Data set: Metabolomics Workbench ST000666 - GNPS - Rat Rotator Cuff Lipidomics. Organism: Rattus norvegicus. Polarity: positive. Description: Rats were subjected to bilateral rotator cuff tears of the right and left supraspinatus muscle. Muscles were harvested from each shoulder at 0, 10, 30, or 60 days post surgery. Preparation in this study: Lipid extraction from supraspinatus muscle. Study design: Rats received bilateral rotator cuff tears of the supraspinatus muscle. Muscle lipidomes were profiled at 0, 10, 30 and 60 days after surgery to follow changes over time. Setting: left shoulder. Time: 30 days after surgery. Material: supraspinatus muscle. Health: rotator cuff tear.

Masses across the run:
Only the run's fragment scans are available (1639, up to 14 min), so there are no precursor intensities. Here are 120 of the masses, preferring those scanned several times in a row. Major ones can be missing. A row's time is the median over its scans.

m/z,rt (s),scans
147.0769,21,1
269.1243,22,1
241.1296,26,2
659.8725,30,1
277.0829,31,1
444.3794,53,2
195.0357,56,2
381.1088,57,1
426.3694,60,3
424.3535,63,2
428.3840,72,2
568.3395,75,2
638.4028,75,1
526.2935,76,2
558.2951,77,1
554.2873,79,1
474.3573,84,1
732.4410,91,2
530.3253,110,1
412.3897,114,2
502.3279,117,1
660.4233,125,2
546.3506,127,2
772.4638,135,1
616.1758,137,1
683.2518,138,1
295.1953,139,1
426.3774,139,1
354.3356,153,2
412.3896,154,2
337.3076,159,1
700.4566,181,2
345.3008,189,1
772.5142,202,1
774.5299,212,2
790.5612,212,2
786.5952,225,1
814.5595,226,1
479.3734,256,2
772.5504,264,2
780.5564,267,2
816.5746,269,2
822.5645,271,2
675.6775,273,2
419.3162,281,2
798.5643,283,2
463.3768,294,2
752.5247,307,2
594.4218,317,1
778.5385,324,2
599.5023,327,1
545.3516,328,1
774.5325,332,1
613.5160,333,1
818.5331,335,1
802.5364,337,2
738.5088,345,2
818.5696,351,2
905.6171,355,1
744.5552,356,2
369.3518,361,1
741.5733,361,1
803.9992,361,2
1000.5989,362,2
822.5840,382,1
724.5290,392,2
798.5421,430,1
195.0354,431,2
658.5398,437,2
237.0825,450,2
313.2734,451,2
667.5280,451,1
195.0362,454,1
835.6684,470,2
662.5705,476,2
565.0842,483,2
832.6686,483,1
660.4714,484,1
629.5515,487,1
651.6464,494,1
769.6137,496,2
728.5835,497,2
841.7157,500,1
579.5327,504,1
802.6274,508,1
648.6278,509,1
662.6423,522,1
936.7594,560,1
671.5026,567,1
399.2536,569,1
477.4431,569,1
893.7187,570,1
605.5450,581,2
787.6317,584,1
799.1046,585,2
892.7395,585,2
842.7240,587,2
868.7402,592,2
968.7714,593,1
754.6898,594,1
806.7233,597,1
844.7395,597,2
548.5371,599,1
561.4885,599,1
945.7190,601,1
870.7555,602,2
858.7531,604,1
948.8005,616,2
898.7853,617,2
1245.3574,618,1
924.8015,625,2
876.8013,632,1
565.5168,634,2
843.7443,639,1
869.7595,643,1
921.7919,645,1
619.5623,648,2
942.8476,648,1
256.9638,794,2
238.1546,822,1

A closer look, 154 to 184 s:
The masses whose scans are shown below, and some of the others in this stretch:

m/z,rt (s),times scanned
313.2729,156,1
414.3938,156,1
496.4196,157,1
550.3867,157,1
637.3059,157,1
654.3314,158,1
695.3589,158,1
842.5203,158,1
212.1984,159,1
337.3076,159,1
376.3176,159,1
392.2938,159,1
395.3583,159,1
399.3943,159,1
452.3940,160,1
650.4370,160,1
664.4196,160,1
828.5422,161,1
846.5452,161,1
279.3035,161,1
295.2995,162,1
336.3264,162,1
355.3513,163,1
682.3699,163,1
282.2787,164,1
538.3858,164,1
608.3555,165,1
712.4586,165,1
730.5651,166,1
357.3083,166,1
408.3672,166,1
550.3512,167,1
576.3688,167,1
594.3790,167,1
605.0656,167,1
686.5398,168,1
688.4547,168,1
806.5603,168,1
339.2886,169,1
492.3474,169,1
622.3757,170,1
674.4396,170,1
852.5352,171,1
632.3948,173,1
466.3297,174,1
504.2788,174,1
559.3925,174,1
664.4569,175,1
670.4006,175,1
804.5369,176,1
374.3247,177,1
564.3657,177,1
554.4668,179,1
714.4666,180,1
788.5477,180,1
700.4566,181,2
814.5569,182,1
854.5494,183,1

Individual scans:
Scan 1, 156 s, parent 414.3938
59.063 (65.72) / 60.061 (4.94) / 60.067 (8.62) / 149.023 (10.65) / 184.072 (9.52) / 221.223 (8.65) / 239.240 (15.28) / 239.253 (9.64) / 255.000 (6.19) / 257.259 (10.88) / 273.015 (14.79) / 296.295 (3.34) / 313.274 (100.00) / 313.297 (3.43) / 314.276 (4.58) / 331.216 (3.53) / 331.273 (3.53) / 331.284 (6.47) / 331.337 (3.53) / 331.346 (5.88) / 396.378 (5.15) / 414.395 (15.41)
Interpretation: Tentative composition C25H52NO3+.

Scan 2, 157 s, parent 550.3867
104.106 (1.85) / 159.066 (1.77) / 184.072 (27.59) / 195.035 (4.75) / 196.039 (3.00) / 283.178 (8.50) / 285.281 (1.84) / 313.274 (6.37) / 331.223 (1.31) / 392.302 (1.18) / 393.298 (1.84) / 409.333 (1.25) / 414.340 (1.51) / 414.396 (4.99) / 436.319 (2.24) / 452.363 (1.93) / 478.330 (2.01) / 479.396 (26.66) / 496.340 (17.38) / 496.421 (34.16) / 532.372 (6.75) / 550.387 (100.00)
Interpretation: Lipid: LPC 20:1 (C28H56NO7P, [M+H]+).

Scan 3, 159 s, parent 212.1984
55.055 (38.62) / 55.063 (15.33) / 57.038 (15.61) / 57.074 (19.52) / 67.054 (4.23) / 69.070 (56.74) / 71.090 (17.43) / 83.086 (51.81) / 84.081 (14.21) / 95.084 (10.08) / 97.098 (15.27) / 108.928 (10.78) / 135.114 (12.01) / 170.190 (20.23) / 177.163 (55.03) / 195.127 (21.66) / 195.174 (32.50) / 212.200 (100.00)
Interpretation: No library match. No confident formula. Fragments with one fitting formula: 170.190 C11H24N+, 67.054 C5H7+.

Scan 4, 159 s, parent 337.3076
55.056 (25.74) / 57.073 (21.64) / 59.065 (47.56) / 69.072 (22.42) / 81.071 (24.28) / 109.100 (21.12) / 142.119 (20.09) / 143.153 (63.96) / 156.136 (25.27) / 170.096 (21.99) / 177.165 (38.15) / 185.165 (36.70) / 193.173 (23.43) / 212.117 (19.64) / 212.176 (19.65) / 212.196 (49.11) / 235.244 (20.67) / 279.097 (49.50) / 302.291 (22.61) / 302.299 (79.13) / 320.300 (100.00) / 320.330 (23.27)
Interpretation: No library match. No confident formula.

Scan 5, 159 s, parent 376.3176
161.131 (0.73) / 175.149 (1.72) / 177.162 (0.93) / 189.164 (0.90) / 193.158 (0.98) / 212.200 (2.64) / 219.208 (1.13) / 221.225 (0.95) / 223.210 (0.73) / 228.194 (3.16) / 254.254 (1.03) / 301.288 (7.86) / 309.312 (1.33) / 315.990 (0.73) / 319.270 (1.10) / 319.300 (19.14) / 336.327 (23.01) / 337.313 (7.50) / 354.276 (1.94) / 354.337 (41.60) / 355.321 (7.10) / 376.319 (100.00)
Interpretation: Ion formula C22H43NNaO2+; adduct and structure open. Another ion of the same compound would help confirm this.

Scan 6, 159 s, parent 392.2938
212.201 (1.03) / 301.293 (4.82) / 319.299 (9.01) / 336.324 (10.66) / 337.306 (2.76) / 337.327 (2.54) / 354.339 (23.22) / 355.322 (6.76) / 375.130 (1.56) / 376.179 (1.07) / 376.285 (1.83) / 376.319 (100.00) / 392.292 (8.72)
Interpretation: Tentative composition C22H43KNO2+. Another ion of the same compound would help confirm this. Some main peaks are unassigned, so the spectrum may be mixed.

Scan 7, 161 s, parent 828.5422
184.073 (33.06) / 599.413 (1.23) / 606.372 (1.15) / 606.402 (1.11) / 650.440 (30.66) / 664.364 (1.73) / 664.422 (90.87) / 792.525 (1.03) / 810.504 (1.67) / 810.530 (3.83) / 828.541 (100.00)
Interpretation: Tentative composition C44H79NO11P+. This scan alone may not settle the call. Estimated probability 0.65.
Possible structures for C44H78NO11P [M+H]+ (probability):
  CCCCCC=CCC1C(=CC2OC2CCCC(=O)OC(COC(=O)CCCCCCCCCCCCCCC)COP(=O)([O-])OCC[N+](C)(C)C)C(=O)CC1O, p=11%
  CCC=CCC(O)C=CC1C2CC(OO2)C1CC=CCCCC(=O)OC(COC(=O)CCCCCCCCCCCCCCC)COP(=O)([O-])OCC[N+](C)(C)C, p=6%
  none of these, p=83%

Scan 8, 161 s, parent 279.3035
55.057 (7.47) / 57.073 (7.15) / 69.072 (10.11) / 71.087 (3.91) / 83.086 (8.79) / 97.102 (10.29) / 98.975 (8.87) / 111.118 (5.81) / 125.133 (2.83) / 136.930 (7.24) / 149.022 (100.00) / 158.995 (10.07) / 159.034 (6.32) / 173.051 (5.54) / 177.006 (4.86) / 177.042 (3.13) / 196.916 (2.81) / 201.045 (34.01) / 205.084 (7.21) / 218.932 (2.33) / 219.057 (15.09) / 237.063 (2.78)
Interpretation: Ion formula C20H39+; adduct and structure open. Some main peaks are unassigned, so the spectrum may be mixed.

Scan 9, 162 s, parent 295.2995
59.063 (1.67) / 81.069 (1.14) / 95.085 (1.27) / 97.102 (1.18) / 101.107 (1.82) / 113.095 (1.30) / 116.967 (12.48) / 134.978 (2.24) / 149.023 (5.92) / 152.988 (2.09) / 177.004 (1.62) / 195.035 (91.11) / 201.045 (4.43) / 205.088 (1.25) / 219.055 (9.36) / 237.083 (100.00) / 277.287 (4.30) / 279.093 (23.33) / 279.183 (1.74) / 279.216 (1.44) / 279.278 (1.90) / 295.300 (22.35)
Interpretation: Ion formula C20H39O+; adduct and structure open. May be an in-source fragment. Some main peaks are unassigned, so the spectrum may be mixed.

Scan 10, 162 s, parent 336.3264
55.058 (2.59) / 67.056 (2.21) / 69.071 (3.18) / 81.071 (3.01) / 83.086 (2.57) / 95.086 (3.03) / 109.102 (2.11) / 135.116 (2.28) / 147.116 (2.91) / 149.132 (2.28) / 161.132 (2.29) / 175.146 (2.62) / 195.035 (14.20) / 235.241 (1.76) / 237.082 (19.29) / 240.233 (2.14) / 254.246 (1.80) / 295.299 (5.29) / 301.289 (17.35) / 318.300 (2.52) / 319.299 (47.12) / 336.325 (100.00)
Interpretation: Tentative composition C22H42NO+. Estimated probability 0.70.

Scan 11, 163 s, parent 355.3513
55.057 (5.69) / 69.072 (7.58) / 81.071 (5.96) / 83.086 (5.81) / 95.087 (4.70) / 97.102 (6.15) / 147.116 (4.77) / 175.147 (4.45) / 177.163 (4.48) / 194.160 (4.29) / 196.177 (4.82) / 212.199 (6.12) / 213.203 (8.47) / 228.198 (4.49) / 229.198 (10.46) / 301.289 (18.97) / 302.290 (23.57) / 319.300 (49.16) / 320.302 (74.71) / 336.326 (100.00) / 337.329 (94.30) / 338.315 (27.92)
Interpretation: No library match. No confident formula. Fragments with one fitting formula: 97.102 C7H13+, 83.086 C6H11+.

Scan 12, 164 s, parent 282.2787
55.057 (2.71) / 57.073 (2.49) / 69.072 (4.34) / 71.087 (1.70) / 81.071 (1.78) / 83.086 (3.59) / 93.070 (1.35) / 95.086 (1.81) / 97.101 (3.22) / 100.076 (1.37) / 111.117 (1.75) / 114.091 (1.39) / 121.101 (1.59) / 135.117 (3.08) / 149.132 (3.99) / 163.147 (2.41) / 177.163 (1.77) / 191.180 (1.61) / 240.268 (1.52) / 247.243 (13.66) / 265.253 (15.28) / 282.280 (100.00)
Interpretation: Ion formula C18H36NO+; adduct and structure open. Estimated probability 1.00. Class: Fatty Acyls.

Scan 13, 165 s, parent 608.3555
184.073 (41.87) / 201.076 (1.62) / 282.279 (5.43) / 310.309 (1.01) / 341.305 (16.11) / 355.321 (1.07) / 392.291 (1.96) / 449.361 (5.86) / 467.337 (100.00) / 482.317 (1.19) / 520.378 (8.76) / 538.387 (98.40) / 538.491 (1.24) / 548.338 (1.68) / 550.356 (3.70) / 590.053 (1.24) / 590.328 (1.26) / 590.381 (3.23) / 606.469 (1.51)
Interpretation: Tentative composition C29H55NO10P+. This scan alone may not settle the call. Estimated probability 0.74.

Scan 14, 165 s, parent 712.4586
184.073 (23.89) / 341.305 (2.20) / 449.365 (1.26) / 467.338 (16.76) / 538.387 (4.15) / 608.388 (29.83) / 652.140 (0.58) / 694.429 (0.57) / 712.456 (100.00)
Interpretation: A weak lead: PS 32:3, C38H68NO10P, [M+H-H2O]+. This scan alone may not settle the call. Estimated probability 0.64.

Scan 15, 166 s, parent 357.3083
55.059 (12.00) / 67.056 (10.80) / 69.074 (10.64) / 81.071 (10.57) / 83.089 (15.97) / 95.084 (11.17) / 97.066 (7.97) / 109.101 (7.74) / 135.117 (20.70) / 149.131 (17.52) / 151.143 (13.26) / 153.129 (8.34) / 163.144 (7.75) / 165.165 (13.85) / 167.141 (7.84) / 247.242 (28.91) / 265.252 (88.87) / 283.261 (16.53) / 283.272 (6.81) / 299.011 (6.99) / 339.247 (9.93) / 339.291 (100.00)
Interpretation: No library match. No confident formula. Fragments with one fitting formula: 163.144 C7H19N2O2+, 135.117 C10H15+, 109.101 C8H13+, 81.071 C6H9+.

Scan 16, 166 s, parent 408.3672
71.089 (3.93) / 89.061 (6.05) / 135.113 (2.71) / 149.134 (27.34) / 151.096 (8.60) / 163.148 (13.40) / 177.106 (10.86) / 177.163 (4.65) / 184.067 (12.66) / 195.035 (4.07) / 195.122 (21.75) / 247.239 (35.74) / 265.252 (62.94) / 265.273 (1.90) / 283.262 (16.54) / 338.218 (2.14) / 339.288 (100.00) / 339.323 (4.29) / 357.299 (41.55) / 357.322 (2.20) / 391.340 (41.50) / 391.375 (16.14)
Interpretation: Tentative composition C22H50NO5+. This scan alone may not settle the call. Some main peaks are unassigned, so the spectrum may be mixed.

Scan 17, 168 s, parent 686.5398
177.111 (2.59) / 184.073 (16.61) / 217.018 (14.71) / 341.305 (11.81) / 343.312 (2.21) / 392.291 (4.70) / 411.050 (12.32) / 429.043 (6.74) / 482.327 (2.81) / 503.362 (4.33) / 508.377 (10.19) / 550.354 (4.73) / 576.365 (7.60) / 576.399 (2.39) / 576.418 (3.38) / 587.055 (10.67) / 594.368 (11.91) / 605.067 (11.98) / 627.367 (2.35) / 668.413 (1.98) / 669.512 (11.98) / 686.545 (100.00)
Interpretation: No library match. No confident formula. Precursor loses NH3 to 669.512.

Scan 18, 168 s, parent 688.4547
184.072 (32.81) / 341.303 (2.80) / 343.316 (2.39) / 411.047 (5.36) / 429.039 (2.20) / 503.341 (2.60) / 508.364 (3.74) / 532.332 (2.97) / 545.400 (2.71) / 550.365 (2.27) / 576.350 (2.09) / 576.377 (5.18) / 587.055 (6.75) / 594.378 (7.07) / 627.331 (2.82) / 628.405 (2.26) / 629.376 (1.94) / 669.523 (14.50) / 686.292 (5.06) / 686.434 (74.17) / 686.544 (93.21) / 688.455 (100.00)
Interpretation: Tentative composition C36H67NO9P+.

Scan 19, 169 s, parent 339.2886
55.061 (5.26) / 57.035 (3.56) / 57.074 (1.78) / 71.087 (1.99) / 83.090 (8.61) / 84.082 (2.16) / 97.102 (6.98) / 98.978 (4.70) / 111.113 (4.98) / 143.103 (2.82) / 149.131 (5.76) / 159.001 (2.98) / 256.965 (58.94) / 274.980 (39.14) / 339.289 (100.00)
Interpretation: Tentative composition C21H39O3+. Another ion of the same compound would help confirm this.

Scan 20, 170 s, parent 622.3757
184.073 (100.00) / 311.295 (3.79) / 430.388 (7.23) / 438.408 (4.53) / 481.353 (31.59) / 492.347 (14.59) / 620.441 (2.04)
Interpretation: Tentative composition C30H57NO10P+. This scan alone may not settle the call. Estimated probability 0.62.

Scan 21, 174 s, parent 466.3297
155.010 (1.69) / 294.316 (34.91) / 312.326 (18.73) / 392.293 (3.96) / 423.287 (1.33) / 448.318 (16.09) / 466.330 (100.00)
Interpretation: Ion formula C23H49NO6P+; adduct and structure open. Estimated probability 1.00. Class: Glycerophospholipids.

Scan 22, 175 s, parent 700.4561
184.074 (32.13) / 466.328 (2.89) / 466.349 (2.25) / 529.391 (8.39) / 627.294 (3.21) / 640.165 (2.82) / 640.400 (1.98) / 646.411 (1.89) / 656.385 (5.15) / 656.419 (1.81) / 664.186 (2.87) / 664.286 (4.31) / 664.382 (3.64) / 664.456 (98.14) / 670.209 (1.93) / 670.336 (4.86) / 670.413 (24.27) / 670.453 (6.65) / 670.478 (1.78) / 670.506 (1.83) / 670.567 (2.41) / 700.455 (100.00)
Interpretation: Tentative composition C37H67NO9P+.

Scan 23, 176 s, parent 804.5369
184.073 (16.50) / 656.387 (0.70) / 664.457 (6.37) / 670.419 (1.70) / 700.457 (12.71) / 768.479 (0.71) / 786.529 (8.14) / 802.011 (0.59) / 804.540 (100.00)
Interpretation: Tentative composition C42H79NO11P+. Estimated probability 0.59.

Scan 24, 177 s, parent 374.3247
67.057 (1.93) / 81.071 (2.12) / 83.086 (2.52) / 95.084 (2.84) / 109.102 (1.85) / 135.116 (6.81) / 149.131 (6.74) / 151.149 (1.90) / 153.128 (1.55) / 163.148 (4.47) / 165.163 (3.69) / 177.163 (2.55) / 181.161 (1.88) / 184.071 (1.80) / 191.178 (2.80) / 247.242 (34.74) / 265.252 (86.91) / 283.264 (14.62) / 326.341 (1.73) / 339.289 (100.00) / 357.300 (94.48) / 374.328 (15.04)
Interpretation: Lipid MG 18:1 (C21H40O4, [M+NH4]+); chains and positions are not fixed. Estimated probability 0.90.

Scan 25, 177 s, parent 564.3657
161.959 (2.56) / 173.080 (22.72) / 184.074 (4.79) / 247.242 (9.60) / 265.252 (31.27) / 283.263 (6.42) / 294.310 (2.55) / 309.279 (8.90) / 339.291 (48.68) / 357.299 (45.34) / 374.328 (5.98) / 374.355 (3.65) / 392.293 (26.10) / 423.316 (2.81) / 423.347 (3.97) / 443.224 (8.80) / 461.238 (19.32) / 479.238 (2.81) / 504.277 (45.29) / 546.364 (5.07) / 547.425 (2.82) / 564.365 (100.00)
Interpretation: Tentative composition C28H55NO8P+. Estimated probability 0.55. Class: Glycerophospholipids.

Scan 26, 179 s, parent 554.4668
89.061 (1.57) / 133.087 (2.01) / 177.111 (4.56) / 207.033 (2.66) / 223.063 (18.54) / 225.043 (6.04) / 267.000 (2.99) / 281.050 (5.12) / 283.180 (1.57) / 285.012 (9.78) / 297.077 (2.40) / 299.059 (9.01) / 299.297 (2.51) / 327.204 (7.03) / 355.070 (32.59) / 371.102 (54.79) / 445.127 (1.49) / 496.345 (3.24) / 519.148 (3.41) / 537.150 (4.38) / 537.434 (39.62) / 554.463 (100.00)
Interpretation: Reads as siloxane background ion. Estimated probability 0.95.

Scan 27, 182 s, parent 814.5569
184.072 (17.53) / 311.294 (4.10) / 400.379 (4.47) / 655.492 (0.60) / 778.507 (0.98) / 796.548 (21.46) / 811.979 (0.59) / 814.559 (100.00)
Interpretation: Tentative composition C44H81NO10P+. Estimated probability 0.83. Class: Glycerophospholipids.

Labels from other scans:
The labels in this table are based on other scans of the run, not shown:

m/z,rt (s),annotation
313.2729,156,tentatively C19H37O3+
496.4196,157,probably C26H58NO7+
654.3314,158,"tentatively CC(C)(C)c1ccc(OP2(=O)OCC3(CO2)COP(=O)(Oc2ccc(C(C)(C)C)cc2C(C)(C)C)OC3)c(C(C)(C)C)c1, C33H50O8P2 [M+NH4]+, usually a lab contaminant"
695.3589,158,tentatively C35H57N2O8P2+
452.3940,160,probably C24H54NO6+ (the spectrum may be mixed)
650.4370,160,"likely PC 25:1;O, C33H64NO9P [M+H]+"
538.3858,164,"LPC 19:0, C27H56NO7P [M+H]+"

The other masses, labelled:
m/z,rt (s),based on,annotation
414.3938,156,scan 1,tentatively C25H52NO3+
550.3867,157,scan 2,"LPC 20:1, C28H56NO7P [M+H]+"
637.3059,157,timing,"probably [M+H]+ of the molecule that gives 654.3314 (C33H50O8P2), usually a lab contaminant"
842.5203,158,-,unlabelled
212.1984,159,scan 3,unlabelled
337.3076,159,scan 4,unlabelled
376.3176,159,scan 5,probably C22H43NNaO2+
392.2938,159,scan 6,tentatively C22H43KNO2+ (the spectrum may be mixed)
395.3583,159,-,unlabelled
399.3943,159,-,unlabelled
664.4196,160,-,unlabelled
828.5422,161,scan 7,tentatively C44H79NO11P+
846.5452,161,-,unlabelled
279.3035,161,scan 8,probably C20H39+ (the spectrum may be mixed)
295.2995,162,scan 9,probably C20H39O+ (the spectrum may be mixed)
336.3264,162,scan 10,tentatively C22H42NO+
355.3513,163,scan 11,unlabelled
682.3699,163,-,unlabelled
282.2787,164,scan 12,C18H36NO+
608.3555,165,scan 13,tentatively C29H55NO10P+
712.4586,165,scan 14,"tentatively PS 32:3, C38H68NO10P [M+H-H2O]+"
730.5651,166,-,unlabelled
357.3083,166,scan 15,unlabelled
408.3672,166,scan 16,tentatively C22H50NO5+ (the spectrum may be mixed)
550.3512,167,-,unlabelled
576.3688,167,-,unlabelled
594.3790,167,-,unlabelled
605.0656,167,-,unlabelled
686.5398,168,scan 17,unlabelled
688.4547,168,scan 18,tentatively C36H67NO9P+
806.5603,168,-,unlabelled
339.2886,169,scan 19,tentatively C21H39O3+
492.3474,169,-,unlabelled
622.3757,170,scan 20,tentatively C30H57NO10P+
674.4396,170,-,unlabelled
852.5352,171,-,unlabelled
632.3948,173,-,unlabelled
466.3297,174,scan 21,C23H49NO6P+
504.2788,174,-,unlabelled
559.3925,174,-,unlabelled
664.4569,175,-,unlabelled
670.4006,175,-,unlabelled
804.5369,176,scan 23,tentatively C42H79NO11P+
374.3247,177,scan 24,"MG 18:1, C21H40O4 [M+NH4]+"
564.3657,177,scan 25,tentatively C28H55NO8P+
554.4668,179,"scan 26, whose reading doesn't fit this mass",unlabelled
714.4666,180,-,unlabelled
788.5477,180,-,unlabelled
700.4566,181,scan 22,tentatively C37H67NO9P+
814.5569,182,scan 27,tentatively C44H81NO10P+
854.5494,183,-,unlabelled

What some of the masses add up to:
- At 158 s, 2 masses probably come from one molecule, tentatively CC(C)(C)c1ccc(OP2(=O)OCC3(CO2)COP(=O)(Oc2ccc(C(C)(C)C)cc2C(C)(C)C)OC3)c(C(C)(C)C)c1 (C33H50O8P2), usually a lab contaminant: 654.3314 [M+NH4]+ and 637.3059 [M+H]+.